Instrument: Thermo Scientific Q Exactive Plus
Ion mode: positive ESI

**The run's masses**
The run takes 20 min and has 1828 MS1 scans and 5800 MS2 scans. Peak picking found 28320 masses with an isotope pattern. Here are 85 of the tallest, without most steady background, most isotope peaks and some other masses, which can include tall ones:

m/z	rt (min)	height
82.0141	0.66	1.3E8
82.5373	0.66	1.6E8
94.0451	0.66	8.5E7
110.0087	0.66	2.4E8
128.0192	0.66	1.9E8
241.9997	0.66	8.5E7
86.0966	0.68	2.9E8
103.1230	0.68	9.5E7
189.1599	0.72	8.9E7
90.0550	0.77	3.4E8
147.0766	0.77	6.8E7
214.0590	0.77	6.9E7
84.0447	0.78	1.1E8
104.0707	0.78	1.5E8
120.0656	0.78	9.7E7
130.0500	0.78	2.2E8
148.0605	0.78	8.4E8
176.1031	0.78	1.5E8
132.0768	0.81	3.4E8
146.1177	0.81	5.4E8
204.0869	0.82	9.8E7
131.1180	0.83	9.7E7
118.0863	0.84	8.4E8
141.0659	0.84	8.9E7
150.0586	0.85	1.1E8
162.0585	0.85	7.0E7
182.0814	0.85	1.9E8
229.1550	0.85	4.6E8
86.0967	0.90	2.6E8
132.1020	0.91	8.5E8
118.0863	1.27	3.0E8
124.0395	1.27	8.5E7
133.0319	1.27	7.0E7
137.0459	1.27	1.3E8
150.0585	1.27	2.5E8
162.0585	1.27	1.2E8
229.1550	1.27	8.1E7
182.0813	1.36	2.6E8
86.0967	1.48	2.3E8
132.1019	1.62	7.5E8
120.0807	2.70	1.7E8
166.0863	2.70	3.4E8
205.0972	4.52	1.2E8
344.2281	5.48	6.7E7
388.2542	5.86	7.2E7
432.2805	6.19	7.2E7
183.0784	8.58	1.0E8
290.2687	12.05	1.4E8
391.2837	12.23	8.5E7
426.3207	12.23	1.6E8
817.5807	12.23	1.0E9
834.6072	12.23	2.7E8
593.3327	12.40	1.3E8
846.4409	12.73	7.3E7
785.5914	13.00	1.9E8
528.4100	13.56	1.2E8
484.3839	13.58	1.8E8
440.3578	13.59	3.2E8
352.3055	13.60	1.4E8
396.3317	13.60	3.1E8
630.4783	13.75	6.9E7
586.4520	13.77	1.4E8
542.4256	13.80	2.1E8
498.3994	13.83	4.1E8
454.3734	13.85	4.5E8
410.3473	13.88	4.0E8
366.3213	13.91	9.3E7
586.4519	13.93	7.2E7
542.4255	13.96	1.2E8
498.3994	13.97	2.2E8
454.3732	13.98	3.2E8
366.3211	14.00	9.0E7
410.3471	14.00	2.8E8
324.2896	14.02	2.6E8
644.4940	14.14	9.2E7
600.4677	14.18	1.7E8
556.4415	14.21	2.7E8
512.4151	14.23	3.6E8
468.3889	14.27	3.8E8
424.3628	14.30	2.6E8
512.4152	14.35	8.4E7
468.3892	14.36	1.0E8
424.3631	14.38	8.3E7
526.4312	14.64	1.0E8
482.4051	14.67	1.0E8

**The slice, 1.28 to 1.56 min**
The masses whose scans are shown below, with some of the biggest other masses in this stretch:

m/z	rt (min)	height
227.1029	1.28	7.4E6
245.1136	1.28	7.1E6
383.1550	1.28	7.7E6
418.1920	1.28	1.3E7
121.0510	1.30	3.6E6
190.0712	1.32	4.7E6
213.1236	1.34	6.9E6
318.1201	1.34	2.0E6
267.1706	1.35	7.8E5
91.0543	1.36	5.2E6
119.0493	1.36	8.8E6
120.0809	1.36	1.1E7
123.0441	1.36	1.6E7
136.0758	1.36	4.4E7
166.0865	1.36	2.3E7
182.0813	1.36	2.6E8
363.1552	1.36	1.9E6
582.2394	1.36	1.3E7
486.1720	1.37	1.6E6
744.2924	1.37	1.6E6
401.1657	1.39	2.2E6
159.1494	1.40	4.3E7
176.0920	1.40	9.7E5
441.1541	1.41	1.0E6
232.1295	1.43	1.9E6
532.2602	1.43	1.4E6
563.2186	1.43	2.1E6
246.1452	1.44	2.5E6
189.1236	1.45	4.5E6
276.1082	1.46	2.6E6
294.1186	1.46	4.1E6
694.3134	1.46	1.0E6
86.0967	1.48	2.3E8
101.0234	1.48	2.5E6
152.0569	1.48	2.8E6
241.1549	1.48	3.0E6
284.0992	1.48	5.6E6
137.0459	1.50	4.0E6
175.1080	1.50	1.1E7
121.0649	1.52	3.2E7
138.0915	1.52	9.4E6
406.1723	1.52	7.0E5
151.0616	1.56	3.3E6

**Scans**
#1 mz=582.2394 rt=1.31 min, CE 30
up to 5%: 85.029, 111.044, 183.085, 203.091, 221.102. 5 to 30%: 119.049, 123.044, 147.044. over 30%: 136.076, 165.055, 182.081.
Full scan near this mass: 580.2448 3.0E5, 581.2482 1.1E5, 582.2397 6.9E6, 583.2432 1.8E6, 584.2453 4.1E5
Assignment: Low-mass fragments fit 136.076 C8H10NO+, 123.044 C7H7O2+. Commonly read as 136.076 (tyrosine immonium), though other structures fit. No confident formula. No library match.

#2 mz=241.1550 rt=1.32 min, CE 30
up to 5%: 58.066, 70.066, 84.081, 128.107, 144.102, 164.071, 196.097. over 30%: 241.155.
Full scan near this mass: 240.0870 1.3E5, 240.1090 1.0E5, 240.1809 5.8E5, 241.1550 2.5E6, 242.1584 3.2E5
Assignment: The ion is C12H21N2O3+. (p = 1.00). Likely class: Carboxylic acids and derivatives.
Peak assignments:
- 241.155 = C12H21N2O3+ (precursor)
- 196.097 = C10H14NO3+ loss of C2H7N
- 164.071 = C9H10NO2+
- 144.102 = C7H14NO2+ loss of C5H7NO
- 128.107 = C7H14NO+
- 84.081 = C5H10N+
- 70.066 = C4H8N+
- 58.066 = C3H8N+

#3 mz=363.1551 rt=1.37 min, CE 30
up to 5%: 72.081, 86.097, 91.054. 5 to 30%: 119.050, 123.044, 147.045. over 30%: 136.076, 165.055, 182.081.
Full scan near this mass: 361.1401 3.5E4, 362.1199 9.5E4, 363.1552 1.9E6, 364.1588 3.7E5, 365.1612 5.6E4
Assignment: The ion is C18H23N2O6+. (p = 1.00).
Peak assignments:
- 182.081 = C9H12NO3+
- 165.055 = C9H9O3+
- 147.045 = C9H7O2+
- 136.076 = C8H10NO+
- 123.044 = C7H7O2+
- 119.050 = C8H7O+
- 91.054 = C7H7+
- 72.081 = C4H10N+

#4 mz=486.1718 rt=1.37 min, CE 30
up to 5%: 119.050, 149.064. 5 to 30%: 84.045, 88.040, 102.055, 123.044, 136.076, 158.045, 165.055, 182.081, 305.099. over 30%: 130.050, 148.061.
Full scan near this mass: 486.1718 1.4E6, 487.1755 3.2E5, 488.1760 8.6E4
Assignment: Formula candidates: C20H28N3O11+ 0.74; C29H25FNO5+ 0.21. The first would be C20H27N3O11 as [M+H]+. Assuming C20H28N3O11+: fragments: 305.099 C11H17N2O8+, 182.081 C9H12NO3+, 165.055 C9H9O3+, 158.045 C6H8NO4+, 148.061 C5H10NO4+, 136.076 C8H10NO+, 130.050 C5H8NO3+, 123.044 C7H7O2+, 102.055 C4H8NO2+, 88.040 C3H6NO2+, 84.045 C4H6NO+. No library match.

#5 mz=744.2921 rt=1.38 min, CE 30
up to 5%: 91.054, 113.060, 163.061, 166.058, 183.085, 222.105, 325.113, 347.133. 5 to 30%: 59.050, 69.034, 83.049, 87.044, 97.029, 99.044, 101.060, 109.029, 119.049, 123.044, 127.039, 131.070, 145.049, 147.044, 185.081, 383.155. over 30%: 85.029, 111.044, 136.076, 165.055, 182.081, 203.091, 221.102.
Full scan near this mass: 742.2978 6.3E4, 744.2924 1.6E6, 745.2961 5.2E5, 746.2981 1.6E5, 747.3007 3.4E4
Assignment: Level 4: C30H50NO20+.
Peak assignments:
- 383.155 = C15H27O11+
- 325.113 = C12H21O10+
- 221.102 = C9H17O6+
- 203.091 = C9H15O5+
- 185.081 = C9H13O4+
- 182.081 = C9H12NO3+
- 165.055 = C9H9O3+
- 147.044 = C9H7O2+
- 145.049 = C6H9O4+
- 131.070 = C6H11O3+
- 127.039 = C6H7O3+
- 123.044 = C7H7O2+
- 119.049 = C8H7O+
- 113.060 = C6H9O2+
- 111.044 = C6H7O2+
- 109.029 = C6H5O2+
- 101.060 = C5H9O2+
- 99.044 = C5H7O2+
- 97.029 = C5H5O2+
- 87.044 = C4H7O2+
- 85.029 = C4H5O2+
- 83.049 = C5H7O+
- 69.034 = C4H5O+
- 59.050 = C3H7O+

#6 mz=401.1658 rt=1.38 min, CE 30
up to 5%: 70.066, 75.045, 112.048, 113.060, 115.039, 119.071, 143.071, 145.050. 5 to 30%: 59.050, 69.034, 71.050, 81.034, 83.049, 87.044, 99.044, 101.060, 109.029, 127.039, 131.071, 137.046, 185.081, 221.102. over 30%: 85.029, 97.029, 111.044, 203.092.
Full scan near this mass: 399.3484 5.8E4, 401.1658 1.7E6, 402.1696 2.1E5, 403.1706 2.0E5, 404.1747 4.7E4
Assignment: Ion C15H29O12+, likely [M+H]+ of C15H28O12; structure open. (p = 0.99).
Peak assignments:
- 221.102 = C9H17O6+
- 203.092 = C9H15O5+
- 185.081 = C9H13O4+
- 145.050 = C6H9O4+
- 131.071 = C6H11O3+
- 127.039 = C6H7O3+
- 111.044 = C6H7O2+
- 109.029 = C6H5O2+
- 101.060 = C5H9O2+
- 99.044 = C5H7O2+
- 97.029 = C5H5O2+
- 87.044 = C4H7O2+
- 85.029 = C4H5O2+
- 83.049 = C5H7O+
- 81.034 = C5H5O+
- 71.050 = C4H7O+
- 69.034 = C4H5O+
- 59.050 = C3H7O+
Possible structures for C15H28O12 [M+H]+ (probability):
- CC(O)COCC1OC(OC2(CO)OC(CO)C(O)C2O)C(O)C(O)C1O: 0.10
- CC(O)COCC1OC(OC2C(CO)OC(O)C(O)C2O)C(O)C(O)C1O (in silico): 0.05
- OCCCOCC1OC(OC2C(CO)OC(O)C(O)C2O)C(O)C(O)C1O: 0.04
- other: 0.81

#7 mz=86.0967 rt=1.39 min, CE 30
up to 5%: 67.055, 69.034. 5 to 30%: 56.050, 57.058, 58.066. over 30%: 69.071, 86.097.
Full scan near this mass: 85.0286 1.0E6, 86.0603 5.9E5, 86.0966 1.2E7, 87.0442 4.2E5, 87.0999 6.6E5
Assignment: The ion is C5H12N+. May be an in-source fragment. (p = 1.00).
Peak assignments:
- 86.097 = C5H12N+ (precursor)
- 69.071 = C5H9+ loss of NH3
- 58.066 = C3H8N+ loss of C2H4
- 56.050 = C3H6N+ loss of C2H6

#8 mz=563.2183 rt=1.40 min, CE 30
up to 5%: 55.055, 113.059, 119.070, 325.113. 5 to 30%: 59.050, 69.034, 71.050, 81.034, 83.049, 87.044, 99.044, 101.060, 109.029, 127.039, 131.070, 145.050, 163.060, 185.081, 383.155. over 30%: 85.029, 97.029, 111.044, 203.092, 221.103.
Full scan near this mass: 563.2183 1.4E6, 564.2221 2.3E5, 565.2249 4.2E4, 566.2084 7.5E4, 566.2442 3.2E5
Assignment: Ion C21H39O17+, likely [M+H]+ of C21H38O17; structure open. (p = 0.90).
Peak assignments:
- 383.155 = C15H27O11+
- 325.113 = C12H21O10+
- 221.103 = C9H17O6+
- 203.092 = C9H15O5+
- 185.081 = C9H13O4+
- 163.060 = C6H11O5+
- 145.050 = C6H9O4+
- 131.070 = C6H11O3+
- 127.039 = C6H7O3+
- 119.070 = C5H11O3+
- 111.044 = C6H7O2+
- 109.029 = C6H5O2+
- 101.060 = C5H9O2+
- 99.044 = C5H7O2+
- 97.029 = C5H5O2+
- 87.044 = C4H7O2+
- 85.029 = C4H5O2+
- 83.049 = C5H7O+
- 81.034 = C5H5O+
- 71.050 = C4H7O+
- 69.034 = C4H5O+
- 59.050 = C3H7O+

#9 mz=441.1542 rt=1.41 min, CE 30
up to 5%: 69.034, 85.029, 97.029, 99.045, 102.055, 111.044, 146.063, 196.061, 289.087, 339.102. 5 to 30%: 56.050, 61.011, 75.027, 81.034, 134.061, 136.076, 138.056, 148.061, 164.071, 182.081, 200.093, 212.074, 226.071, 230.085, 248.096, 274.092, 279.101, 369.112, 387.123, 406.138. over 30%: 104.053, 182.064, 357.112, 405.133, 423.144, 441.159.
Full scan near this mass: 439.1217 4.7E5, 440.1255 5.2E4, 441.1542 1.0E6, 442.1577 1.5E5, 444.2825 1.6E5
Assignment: Ion C16H29N2O10S+, likely [M+H]+ of C16H28N2O10S; structure open. (p = 0.85).
Peak assignments:
- 441.159 = C16H29N2O10S+ (precursor)
- 423.144 = C16H27N2O9S+ loss of H2O
- 405.133 = C16H25N2O8S+ loss of 2 H2O
- 387.123 = C16H23N2O7S+ loss of 3 H2O
- 369.112 = C16H21N2O6S+
- 357.112 = C15H21N2O6S+
- 289.087 = C11H17N2O5S+
- 279.101 = C10H19N2O5S+
- 274.092 = C11H16NO7+
- 248.096 = C10H18NO4S+
- 230.085 = C10H16NO3S+
- 226.071 = C10H12NO5+
- 212.074 = C10H14NO2S+
- 200.093 = C9H14NO4+
- 196.061 = C9H10NO4+
- 182.081 = C9H12NO3+
- 182.064 = C9H12NOS+
- 164.071 = C9H10NO2+
- 148.061 = C5H10NO4+
- 138.056 = C7H8NO2+
- 136.076 = C8H10NO+
- 134.061 = C8H8NO+
- 104.053 = C4H10NS+
- 81.034 = C5H5O+
- 75.027 = C3H7S+
- 69.034 = C4H5O+
- 61.011 = C2H5S+
- 56.050 = C3H6N+
Possible structures for C16H28N2O10S [M+H]+ (probability):
- CSCCC(NCC(=O)C(O)C(O)C(O)CO)C(=O)NC(CCC(=O)O)C(=O)O (in silico): 0.19
- other: 0.81

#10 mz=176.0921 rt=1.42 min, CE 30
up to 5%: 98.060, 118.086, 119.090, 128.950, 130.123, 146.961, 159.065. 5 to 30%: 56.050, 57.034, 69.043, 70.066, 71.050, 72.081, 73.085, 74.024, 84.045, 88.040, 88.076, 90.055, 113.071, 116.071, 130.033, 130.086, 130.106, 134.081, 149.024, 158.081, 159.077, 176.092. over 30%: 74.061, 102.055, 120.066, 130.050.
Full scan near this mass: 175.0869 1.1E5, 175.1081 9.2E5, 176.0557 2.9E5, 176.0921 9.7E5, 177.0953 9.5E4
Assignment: Ion C7H14NO4+, likely [M+H]+ of C7H13NO4; structure open. (p = 0.96). Likely class: Carboxylic acids and derivatives.
Peak assignments:
- 176.092 = C7H14NO4+ (precursor)
- 159.065 = C7H11O4+ loss of NH3
- 158.081 = C7H12NO3+ loss of H2O
- 134.081 = C5H12NO3+ loss of C2H2O
- 130.086 = C6H12NO2+ loss of CH2O2
- 130.050 = C5H8NO3+ loss of C2H6O
- 120.066 = C4H10NO3+ loss of C3H4O
- 116.071 = C5H10NO2+ loss of C2H4O2
- 102.055 = C4H8NO2+ loss of C3H6O2
- 90.055 = C3H8NO2+ loss of C4H6O2
- 88.076 = C4H10NO+ loss of C3H4O3
- 88.040 = C3H6NO2+ loss of C4H8O2
- 84.045 = C4H6NO+ loss of C3H8O3
- 74.061 = C3H8NO+
- 74.024 = C2H4NO2+
- 72.081 = C4H10N+
- 71.050 = C4H7O+
- 70.066 = C4H8N+
- 57.034 = C3H5O+
- 56.050 = C3H6N+

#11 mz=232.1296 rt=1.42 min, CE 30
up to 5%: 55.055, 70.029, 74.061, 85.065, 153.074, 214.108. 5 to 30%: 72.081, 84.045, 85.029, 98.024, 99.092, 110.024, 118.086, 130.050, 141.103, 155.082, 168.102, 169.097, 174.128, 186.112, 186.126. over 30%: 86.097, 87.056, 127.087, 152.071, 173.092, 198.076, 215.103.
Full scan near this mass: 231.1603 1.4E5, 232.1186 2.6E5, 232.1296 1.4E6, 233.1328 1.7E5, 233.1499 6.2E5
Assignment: Ion C9H18N3O4+, likely [M+H]+ of C9H17N3O4; structure open. (p = 0.98).
Peak assignments:
- 215.103 = C9H15N2O4+ loss of NH3
- 173.092 = C7H13N2O3+ loss of C2H5NO
- 169.097 = C8H13N2O2+ loss of CH5NO2
- 155.082 = C7H11N2O2+ loss of C2H7NO2
- 152.071 = C8H10NO2+
- 141.103 = C7H13N2O+ loss of C2H5NO3
- 130.050 = C5H8NO3+
- 127.087 = C6H11N2O+
- 118.086 = C5H12NO2+
- 110.024 = C5H4NO2+
- 99.092 = C5H11N2+
- 98.024 = C4H4NO2+
- 87.056 = C3H7N2O+
- 86.097 = C5H12N+
- 85.029 = C4H5O2+
- 84.045 = C4H6NO+
- 74.061 = C3H8NO+
- 72.081 = C4H10N+
- 70.029 = C3H4NO+
Possible structures for C9H17N3O4 [M+H]+ (probability):
- Asn-Val, CC(C)C(NC(=O)C(N)CC(N)=O)C(=O)O: 0.32
- other: 0.68

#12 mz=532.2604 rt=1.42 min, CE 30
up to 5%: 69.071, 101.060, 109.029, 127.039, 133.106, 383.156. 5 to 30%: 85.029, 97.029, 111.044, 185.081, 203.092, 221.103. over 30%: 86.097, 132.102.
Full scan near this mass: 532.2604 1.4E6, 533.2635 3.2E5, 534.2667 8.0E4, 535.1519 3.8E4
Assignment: Precursor ion composition C21H42NO14+; no structure assigned.
Peak assignments:
- 383.156 = C15H27O11+
- 221.103 = C9H17O6+
- 203.092 = C9H15O5+
- 185.081 = C9H13O4+
- 111.044 = C6H7O2+
- 109.029 = C6H5O2+
- 97.029 = C5H5O2+
- 85.029 = C4H5O2+

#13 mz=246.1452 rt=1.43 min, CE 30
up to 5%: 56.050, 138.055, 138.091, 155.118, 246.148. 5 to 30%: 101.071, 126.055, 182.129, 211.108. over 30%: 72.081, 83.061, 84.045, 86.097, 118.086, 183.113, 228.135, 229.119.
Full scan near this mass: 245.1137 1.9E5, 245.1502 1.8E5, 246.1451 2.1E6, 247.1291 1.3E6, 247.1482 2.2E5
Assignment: Ion C10H20N3O4+, likely [M+H]+ of C10H19N3O4; structure open. (p = 0.99). Likely class: Carboxylic acids and derivatives.
Peak assignments:
- 229.119 = C10H17N2O4+ loss of NH3
- 228.135 = C10H18N3O3+ loss of H2O
- 211.108 = C10H15N2O3+ loss of H2O + NH3
- 183.113 = C9H15N2O2+ loss of CH5NO2
- 182.129 = C9H16N3O+ loss of CH2O2 + H2O
- 155.118 = C8H15N2O+ loss of C2H5NO3
- 138.055 = C7H8NO2+
- 126.055 = C6H8NO2+
- 118.086 = C5H12NO2+
- 101.071 = C4H9N2O+
- 86.097 = C5H12N+
- 84.045 = C4H6NO+
- 83.061 = C4H7N2+
- 72.081 = C4H10N+
Possible structures for C10H19N3O4 [M+H]+ (probability):
- Glutaminyl-Valine, CC(C)C(NC(=O)C(N)CCC(N)=O)C(=O)O: 0.45
- other: 0.55

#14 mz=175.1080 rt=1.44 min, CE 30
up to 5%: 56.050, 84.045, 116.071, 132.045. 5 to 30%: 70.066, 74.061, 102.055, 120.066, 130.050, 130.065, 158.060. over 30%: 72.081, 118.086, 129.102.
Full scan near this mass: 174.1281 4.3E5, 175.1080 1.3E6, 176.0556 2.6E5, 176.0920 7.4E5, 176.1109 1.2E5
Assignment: Gly-Val, C7H14N2O3, [M+H]+, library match (level 2). SMILES CC(C)C(NC(=O)CN)C(=O)O The spectrum does not separate it from CC(CC(N)=O)NC(C)C(=O)O. Compound class: Organic acids and derivatives / Carboxylic acids and derivatives.
Peak assignments:
- 129.102 = C6H13N2O+ loss of CH2O2
- 118.086 = C5H12NO2+ loss of C2H3NO
- 116.071 = C5H10NO2+ loss of C2H5NO
- 84.045 = C4H6NO+ loss of C3H9NO2
- 72.081 = C4H10N+
- 70.066 = C4H8N+

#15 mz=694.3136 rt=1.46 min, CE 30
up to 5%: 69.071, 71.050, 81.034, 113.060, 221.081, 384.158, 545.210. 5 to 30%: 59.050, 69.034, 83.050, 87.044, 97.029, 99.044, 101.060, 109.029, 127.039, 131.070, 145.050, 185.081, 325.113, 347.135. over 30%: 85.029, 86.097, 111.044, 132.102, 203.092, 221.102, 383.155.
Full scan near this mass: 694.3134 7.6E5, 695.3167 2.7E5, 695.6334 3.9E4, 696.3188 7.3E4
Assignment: Formula candidates: C27H52NO19+ 0.66. Assuming C27H52NO19+: assigned ions: 383.155 C15H27O11+, 347.135 C15H23O9+, 325.113 C12H21O10+, 221.102 C9H17O6+, 203.092 C9H15O5+, 185.081 C9H13O4+, 145.050 C6H9O4+, 131.070 C6H11O3+, 127.039 C6H7O3+, 111.044 C6H7O2+, 109.029 C6H5O2+, 101.060 C5H9O2+, 99.044 C5H7O2+, 97.029 C5H5O2+, 87.044 C4H7O2+, 85.029 C4H5O2+, 83.050 C5H7O+, 81.034 C5H5O+, 69.071 C5H9+, 69.034 C4H5O+, 59.050 C3H7O+. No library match.

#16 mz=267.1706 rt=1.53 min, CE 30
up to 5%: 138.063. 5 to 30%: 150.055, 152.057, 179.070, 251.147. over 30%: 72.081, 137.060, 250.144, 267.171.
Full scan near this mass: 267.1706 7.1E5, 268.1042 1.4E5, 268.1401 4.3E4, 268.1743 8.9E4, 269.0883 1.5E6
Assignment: [M+H]+ of C14H22N2O3; a weak lead is COc1cc(CCC(=O)NCCCCN)ccc1O or something close to it. (p = 0.53). Likely class: Phenols.
Peak assignments:
- 267.171 = C14H23N2O3+ (precursor)
- 250.144 = C14H20NO3+ loss of NH3
- 179.070 = C10H11O3+ loss of C4H12N2
- 150.055 = C8H8NO2+
- 137.060 = C8H9O2+
- 72.081 = C4H10N+
Possible structures for C14H22N2O3 [M+H]+ (probability):
- COc1cc(CCC(=O)NCCCCN)ccc1O: 0.44
- other: 0.56

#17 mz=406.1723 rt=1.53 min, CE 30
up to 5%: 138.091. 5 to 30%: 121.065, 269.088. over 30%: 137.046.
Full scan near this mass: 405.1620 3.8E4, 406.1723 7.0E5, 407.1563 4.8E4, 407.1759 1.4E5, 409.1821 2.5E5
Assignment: Formula candidates: C18H24N5O6+ 0.59. The first would be C18H23N5O6 as [M+H]+. Assuming C18H24N5O6+: fragment formulas: 269.088 C10H13N4O5+, 137.046 C5H5N4O+, 121.065 C8H9O+. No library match.

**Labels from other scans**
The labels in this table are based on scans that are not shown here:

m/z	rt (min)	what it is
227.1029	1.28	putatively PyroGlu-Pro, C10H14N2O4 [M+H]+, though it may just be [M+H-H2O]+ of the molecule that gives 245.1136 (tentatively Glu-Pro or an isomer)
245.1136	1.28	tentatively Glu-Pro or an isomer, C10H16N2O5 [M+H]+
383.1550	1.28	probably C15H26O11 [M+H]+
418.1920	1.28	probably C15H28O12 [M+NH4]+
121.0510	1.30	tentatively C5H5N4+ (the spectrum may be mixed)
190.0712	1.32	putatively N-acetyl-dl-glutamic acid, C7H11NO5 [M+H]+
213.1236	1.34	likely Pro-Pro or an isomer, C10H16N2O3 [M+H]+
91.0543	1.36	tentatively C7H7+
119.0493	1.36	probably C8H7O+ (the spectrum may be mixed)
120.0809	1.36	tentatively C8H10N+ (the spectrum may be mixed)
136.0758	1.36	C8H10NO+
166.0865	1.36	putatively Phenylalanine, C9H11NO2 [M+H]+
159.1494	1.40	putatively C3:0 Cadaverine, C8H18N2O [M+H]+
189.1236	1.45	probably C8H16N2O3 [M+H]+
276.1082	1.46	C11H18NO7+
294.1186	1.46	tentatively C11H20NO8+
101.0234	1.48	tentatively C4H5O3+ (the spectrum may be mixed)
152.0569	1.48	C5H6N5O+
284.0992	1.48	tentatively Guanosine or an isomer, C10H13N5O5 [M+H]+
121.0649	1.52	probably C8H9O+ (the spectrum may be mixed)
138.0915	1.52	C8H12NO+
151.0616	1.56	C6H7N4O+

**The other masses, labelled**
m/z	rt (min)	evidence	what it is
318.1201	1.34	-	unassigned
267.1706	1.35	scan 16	tentatively COc1cc(CCC(=O)NCCCCN)ccc1O or an isomer, C14H22N2O3 [M+H]+
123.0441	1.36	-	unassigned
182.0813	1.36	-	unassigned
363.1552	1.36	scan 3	C18H23N2O6+
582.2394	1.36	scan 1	unassigned
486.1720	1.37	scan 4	unassigned
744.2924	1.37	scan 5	C30H50NO20+
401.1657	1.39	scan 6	probably C15H28O12 [M+H]+
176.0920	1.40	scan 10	probably C7H13NO4 [M+H]+
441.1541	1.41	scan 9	probably C16H28N2O10S [M+H]+
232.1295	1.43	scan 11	probably C9H17N3O4 [M+H]+
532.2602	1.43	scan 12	C21H42NO14+
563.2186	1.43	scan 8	probably C21H38O17 [M+H]+
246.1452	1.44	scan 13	probably C10H19N3O4 [M+H]+
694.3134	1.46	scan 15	unassigned
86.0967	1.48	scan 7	C5H12N+
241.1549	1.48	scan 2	C12H21N2O3+
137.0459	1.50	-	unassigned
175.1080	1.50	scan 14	putatively Gly-Val or an isomer, C7H14N2O3 [M+H]+
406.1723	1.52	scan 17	unassigned